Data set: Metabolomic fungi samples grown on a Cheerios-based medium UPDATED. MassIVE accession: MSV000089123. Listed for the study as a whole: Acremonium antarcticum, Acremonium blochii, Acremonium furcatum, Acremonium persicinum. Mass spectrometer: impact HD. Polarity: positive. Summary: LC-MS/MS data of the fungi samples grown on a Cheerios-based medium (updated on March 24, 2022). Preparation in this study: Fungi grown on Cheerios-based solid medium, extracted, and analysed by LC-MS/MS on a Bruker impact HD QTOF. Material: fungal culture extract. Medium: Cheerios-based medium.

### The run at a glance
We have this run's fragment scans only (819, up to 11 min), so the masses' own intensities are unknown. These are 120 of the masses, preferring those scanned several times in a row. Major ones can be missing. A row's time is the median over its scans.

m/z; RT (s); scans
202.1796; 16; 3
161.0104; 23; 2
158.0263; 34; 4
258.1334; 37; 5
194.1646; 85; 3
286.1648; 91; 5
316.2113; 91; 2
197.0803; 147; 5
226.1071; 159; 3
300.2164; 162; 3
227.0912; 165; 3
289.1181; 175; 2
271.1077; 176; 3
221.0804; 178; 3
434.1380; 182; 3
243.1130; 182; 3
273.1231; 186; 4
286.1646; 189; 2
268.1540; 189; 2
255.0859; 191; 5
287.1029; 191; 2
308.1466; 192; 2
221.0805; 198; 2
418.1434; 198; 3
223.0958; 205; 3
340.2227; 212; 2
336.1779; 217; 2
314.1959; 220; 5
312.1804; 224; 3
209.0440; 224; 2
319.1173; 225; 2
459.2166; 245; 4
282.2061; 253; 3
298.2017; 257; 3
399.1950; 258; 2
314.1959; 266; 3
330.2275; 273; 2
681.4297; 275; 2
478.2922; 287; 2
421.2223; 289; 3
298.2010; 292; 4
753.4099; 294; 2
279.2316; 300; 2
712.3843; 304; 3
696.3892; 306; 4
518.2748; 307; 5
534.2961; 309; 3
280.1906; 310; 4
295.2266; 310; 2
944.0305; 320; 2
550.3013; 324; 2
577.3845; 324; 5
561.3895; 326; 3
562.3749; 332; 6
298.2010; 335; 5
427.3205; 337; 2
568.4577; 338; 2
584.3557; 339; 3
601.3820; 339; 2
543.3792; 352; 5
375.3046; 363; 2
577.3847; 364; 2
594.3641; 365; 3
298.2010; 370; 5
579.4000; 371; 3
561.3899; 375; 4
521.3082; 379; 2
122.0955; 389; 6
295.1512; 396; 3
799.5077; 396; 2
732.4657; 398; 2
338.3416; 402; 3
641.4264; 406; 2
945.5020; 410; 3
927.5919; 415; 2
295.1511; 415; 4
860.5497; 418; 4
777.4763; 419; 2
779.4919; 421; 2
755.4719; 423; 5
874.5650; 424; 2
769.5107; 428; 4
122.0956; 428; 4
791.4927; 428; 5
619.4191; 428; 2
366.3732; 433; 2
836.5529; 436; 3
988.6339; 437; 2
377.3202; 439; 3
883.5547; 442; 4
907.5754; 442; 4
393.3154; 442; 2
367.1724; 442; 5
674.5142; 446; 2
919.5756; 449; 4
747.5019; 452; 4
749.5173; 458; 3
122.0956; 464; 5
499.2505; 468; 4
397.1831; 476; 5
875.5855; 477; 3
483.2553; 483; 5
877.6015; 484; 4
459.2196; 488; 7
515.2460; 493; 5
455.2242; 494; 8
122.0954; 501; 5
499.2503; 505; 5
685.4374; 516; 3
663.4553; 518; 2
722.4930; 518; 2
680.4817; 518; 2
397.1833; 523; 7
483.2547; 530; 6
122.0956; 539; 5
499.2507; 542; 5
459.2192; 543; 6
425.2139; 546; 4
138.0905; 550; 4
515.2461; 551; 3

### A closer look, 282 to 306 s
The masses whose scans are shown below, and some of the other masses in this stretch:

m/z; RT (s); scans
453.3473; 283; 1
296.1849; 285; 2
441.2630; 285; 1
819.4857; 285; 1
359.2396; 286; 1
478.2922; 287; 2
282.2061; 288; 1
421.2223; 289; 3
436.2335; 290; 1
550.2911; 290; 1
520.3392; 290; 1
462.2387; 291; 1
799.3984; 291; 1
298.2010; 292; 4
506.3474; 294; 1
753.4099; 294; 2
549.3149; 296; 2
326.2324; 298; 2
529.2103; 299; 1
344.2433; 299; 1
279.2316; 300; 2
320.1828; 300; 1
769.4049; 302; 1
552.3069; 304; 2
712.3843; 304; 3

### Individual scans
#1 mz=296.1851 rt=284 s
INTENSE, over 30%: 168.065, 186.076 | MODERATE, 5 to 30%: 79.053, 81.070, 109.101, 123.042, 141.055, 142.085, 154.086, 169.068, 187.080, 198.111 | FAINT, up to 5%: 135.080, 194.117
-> Tentative composition C16H26NO4+. Confidence 0.85.
Possible structures for C16H25NO4 [M+H]+ (probability): penicillenol C1, CC=CCCCC(C)C(O)=C1C(=O)C(C(C)O)N(C)C1=O 10% | not listed 90%

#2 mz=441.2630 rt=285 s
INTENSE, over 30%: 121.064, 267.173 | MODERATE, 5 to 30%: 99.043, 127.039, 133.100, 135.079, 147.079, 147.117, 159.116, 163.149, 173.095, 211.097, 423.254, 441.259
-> Ion C27H37O5+, likely [M+H]+ of C27H36O5; structure open. Confidence 0.95.
Possible structures for C27H36O5 [M+H]+ (probability): CC1CC(O)C2(OC1=O)OC1CC3C4CCC5=CC(=O)C=CC5(C)C4CCC3(C)C1C2C 21% | not listed 79%

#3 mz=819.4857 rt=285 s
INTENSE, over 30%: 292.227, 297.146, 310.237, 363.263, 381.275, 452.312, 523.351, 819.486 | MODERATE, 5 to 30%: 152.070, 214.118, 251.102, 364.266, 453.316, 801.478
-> By mass alone: 152.070 C8H10NO2+.

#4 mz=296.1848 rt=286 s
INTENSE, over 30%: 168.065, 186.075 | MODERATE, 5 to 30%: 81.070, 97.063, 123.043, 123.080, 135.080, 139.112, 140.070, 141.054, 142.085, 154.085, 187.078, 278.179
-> Tentative composition C16H26NO4+. Confidence 0.85.
Possible structures for C16H25NO4 [M+H]+ (probability): penicillenol C1, CC=CCCCC(C)C(O)=C1C(=O)C(C(C)O)N(C)C1=O 10% | not listed 90%

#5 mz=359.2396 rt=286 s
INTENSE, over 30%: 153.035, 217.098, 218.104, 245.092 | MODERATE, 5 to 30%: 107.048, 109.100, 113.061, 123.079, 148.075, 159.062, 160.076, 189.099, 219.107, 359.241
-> By mass alone: 109.100 C8H13+.

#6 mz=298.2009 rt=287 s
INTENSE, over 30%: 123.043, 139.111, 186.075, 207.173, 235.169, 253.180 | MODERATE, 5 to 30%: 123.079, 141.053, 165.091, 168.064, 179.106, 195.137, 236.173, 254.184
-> Ion C16H28NO4+, likely [M+H]+ of C16H27NO4; structure open. This scan alone may not settle the call. Confidence 0.89.

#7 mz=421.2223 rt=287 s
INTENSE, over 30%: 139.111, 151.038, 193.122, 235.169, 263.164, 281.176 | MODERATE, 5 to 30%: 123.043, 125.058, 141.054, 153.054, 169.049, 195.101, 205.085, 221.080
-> Tentative composition C23H33O7+. Confidence 0.63.

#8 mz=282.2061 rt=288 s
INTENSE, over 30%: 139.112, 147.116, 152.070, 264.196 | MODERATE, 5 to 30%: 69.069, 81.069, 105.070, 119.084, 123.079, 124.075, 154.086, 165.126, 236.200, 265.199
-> Ion C16H28NO3+, likely [M+H]+ of C16H27NO3; structure open. Confidence 0.92.

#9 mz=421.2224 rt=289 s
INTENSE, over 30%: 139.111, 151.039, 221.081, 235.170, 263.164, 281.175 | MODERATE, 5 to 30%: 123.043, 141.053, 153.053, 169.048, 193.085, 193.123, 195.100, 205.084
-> Tentative composition C18H38NaO7S+. The call may need more than this one scan. Confidence 0.58.
Possible structures for C18H38O7S [M+Na]+ (probability): 2-[2-(2-dodecoxyethoxy)ethoxy]ethyl hydrogen sulfate, CCCCCCCCCCCCOCCOCCOCCOS(=O)(=O)O 35% | not listed 65%

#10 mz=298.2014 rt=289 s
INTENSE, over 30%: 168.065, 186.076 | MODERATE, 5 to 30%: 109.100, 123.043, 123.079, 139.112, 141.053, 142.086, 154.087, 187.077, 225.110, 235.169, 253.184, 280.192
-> Ion C16H28NO4+, likely [M+H]+ of C16H27NO4; structure open. Confidence 0.92.

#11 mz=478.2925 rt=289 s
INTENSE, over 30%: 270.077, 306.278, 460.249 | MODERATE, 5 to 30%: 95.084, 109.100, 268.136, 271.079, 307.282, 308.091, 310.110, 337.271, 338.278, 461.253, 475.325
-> Mass differences fit C2H8NO4P to 337.271. Ion C23H45NO7P+, likely [M+H]+ of C23H44NO7P; structure open.

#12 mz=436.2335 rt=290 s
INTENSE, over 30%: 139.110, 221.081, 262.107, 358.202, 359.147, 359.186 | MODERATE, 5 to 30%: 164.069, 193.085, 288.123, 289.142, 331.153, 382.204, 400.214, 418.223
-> Not annotated.

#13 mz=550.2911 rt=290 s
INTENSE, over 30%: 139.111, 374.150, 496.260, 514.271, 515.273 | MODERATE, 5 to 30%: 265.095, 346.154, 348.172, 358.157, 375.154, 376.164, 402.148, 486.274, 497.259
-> Mass differences fit CH2O2 + H2O to 486.274. By mass alone: 139.111 C9H15O+.

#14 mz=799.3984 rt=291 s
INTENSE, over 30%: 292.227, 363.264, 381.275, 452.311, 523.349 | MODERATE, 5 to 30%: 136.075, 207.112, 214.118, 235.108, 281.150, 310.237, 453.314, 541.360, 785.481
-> By mass alone: 136.075 C8H10NO+. Commonly read as 136.075 (tyrosine immonium), though other structures fit.

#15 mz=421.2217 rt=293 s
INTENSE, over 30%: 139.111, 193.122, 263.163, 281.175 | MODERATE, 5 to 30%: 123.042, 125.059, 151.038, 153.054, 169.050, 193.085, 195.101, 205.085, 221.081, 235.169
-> Tentative composition C23H33O7+. Confidence 0.63.

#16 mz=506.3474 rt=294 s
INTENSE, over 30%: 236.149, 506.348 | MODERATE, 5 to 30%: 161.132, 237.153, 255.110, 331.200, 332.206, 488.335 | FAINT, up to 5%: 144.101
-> Lipid: LDGTS 19:5 (C29H47NO6, [M+H]+).

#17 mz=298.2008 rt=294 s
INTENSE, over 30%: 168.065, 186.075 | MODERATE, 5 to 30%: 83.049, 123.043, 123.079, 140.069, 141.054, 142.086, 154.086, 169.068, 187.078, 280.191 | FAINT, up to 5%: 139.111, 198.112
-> The ion is C16H28NO4+. Confidence 1.00.

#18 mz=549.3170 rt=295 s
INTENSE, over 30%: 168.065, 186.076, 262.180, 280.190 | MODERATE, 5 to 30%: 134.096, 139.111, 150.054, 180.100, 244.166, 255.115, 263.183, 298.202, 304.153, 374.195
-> By mass alone: 168.065 C8H10NO3+, 139.111 C9H15O+, 134.096 C9H12N+. Tentative formulas, best first: C29H45N2O8+, score 0.44.

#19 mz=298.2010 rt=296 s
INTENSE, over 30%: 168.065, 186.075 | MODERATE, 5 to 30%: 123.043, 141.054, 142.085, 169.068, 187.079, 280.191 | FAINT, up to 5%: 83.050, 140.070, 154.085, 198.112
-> Ion C16H28NO4+, likely [M+H]+ of C16H27NO4; structure open. Confidence 0.96.

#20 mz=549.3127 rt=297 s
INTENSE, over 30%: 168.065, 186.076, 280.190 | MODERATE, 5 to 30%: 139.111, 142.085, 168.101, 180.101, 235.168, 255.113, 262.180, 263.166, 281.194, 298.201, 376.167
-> By mass alone: 168.065 C8H10NO3+, 139.111 C9H15O+.

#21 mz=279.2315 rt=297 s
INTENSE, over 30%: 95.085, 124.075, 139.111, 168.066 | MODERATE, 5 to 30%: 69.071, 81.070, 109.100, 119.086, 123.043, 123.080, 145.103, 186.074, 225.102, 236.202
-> The ion is C18H31O2+. Confidence 0.98.

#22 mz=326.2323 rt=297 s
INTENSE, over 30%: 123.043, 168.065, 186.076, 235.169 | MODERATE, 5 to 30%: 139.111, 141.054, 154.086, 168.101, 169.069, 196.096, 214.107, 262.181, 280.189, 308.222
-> Ion C18H32NO4+, likely [M+H]+ of C18H31NO4; structure open. Confidence 0.92.

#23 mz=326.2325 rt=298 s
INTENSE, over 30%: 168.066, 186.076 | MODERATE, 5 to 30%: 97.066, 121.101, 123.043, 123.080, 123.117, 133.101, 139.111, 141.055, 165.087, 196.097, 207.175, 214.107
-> Tentative composition C18H32NO4+. Confidence 0.89.

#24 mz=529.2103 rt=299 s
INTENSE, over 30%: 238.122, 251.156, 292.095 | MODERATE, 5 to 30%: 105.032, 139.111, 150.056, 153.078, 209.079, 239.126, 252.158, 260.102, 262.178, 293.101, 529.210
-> [M+Na]+ of C32H30N2O4, probably Asperphenamate, O=C(NC(COC(=O)C(Cc1ccccc1)NC(=O)c1ccccc1)Cc1ccccc1)c1ccccc1. Confidence 0.83.
Possible structures for C32H30N2O4 [M+Na]+ (probability): Asperphenamate, O=C(NC(COC(=O)C(Cc1ccccc1)NC(=O)c1ccccc1)Cc1ccccc1)c1ccccc1 83% | not listed 17%

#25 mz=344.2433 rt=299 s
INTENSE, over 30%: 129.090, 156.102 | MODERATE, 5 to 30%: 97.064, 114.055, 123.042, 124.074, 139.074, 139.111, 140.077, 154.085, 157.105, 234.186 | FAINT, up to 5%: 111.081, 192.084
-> The ion is C18H34NO5+. Confidence 0.94.

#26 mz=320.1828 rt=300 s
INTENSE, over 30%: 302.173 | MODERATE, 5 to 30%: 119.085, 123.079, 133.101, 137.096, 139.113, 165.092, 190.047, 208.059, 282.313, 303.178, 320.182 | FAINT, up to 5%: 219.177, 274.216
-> Tentative composition C16H27NNaO4+. Confidence 0.83.

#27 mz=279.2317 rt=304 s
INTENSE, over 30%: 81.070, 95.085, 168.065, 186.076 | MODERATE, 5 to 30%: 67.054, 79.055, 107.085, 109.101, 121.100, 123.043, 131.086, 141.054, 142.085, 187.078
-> The ion is C18H31O2+. Confidence 0.99.

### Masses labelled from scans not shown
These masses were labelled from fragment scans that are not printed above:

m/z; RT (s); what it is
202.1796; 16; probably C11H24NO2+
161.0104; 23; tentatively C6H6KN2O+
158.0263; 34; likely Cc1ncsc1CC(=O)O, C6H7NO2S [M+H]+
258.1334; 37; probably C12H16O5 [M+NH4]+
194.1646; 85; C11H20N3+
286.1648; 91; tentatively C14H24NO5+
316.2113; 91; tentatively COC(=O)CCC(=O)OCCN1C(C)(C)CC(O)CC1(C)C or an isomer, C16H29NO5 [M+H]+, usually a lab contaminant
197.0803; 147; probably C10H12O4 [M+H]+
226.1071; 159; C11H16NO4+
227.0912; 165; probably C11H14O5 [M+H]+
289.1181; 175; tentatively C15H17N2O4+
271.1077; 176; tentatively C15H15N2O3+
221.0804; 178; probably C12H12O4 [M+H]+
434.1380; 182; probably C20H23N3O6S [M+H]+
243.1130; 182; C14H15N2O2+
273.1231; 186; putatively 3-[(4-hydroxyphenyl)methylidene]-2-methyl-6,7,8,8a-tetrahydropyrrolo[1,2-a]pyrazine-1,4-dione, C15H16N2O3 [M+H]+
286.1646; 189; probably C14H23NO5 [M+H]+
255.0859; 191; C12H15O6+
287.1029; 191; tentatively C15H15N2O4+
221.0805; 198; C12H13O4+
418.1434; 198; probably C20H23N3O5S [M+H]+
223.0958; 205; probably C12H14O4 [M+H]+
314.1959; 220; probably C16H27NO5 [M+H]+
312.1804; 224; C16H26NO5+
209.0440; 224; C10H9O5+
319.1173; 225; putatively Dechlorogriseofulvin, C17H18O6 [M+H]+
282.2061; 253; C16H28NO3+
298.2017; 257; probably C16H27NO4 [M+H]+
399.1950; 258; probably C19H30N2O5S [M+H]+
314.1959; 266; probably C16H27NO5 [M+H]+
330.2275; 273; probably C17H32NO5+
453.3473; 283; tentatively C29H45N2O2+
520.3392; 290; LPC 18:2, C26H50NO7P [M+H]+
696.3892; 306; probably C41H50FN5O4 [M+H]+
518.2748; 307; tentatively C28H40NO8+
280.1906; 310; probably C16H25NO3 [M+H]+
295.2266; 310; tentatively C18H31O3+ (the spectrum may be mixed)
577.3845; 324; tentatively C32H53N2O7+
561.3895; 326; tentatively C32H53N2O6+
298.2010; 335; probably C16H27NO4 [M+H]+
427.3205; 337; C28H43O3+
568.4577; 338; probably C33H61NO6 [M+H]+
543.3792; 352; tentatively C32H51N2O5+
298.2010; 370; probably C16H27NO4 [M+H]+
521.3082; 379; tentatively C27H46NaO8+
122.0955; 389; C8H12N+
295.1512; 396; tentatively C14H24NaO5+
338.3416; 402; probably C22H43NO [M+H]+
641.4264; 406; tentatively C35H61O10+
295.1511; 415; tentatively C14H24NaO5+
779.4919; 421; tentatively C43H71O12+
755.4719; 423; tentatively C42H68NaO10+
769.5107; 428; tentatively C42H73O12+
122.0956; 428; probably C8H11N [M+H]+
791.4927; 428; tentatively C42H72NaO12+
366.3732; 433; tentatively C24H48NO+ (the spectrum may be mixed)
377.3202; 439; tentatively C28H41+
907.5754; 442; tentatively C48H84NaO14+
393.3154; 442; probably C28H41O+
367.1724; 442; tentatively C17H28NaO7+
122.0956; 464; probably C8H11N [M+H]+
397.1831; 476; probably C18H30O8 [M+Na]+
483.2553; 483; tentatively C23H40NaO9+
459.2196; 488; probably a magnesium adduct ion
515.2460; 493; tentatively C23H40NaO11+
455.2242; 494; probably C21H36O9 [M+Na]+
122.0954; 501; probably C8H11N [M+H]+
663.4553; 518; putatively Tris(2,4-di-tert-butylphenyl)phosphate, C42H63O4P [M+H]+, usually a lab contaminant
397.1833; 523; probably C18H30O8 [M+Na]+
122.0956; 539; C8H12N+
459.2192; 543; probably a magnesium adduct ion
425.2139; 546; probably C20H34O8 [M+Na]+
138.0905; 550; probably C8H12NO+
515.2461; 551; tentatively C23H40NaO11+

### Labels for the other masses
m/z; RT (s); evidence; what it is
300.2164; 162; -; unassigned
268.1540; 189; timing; probably [M+H-H2O]+ of the molecule that gives 286.1646 (C14H23NO5)
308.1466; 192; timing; probably [M+Na]+ of the molecule that gives 286.1646 (C14H23NO5)
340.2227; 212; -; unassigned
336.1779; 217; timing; probably [M+Na]+ of the molecule that gives 314.1959 (C16H27NO5)
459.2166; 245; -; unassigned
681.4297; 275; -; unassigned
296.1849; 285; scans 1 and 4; tentatively C16H26NO4+
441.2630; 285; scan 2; probably C27H36O5 [M+H]+
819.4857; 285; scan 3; unassigned
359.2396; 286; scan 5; unassigned
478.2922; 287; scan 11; probably C23H44NO7P [M+H]+
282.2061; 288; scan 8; probably C16H27NO3 [M+H]+
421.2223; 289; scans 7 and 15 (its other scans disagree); tentatively C23H33O7+
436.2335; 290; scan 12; unassigned
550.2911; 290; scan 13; unassigned
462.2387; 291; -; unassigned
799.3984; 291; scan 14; unassigned
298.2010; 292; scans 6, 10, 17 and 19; probably C16H27NO4 [M+H]+
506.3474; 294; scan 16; LDGTS 19:5, C29H47NO6 [M+H]+
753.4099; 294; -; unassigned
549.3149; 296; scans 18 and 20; unassigned
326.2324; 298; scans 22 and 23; probably C18H31NO4 [M+H]+
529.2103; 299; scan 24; likely Asperphenamate, C32H30N2O4 [M+Na]+
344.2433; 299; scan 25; C18H34NO5+
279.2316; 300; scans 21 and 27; C18H31O2+
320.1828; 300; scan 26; tentatively C16H27NNaO4+
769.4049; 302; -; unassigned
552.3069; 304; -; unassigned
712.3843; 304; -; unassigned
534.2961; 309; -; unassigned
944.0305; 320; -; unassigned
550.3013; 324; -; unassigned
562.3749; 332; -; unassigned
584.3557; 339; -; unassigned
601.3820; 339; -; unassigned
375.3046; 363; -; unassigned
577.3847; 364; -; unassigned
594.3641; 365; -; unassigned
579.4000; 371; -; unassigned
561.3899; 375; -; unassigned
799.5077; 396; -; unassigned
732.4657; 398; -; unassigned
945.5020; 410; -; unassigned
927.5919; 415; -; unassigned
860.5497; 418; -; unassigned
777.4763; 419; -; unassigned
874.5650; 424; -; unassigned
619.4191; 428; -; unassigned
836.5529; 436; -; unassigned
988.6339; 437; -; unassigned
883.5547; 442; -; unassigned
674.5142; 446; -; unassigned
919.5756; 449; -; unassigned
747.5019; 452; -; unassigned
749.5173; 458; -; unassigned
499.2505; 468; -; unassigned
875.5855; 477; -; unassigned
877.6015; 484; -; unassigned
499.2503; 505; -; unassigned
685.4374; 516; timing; probably [M+Na]+ of the molecule that gives 663.4553 (putatively Tris(2,4-di-tert-butylphenyl)phosphate), usually a lab contaminant
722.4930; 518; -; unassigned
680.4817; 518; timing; probably [M+NH4]+ of the molecule that gives 663.4553 (putatively Tris(2,4-di-tert-butylphenyl)phosphate), usually a lab contaminant
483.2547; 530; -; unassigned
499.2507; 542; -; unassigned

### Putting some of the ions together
- At 189 s, 3 masses probably come from one molecule, C14H23NO5: 286.1646 [M+H]+, 308.1466 [M+Na]+ and 268.1540 [M+H-H2O]+.
- At 220 s, 2 masses probably come from one molecule, C16H27NO5: 314.1959 [M+H]+ and 336.1779 [M+Na]+.
- At 518 s, 3 masses probably come from one molecule, putatively Tris(2,4-di-tert-butylphenyl)phosphate (C42H63O4P), usually a lab contaminant: 663.4553 [M+H]+, 685.4374 [M+Na]+ and 680.4817 [M+NH4]+.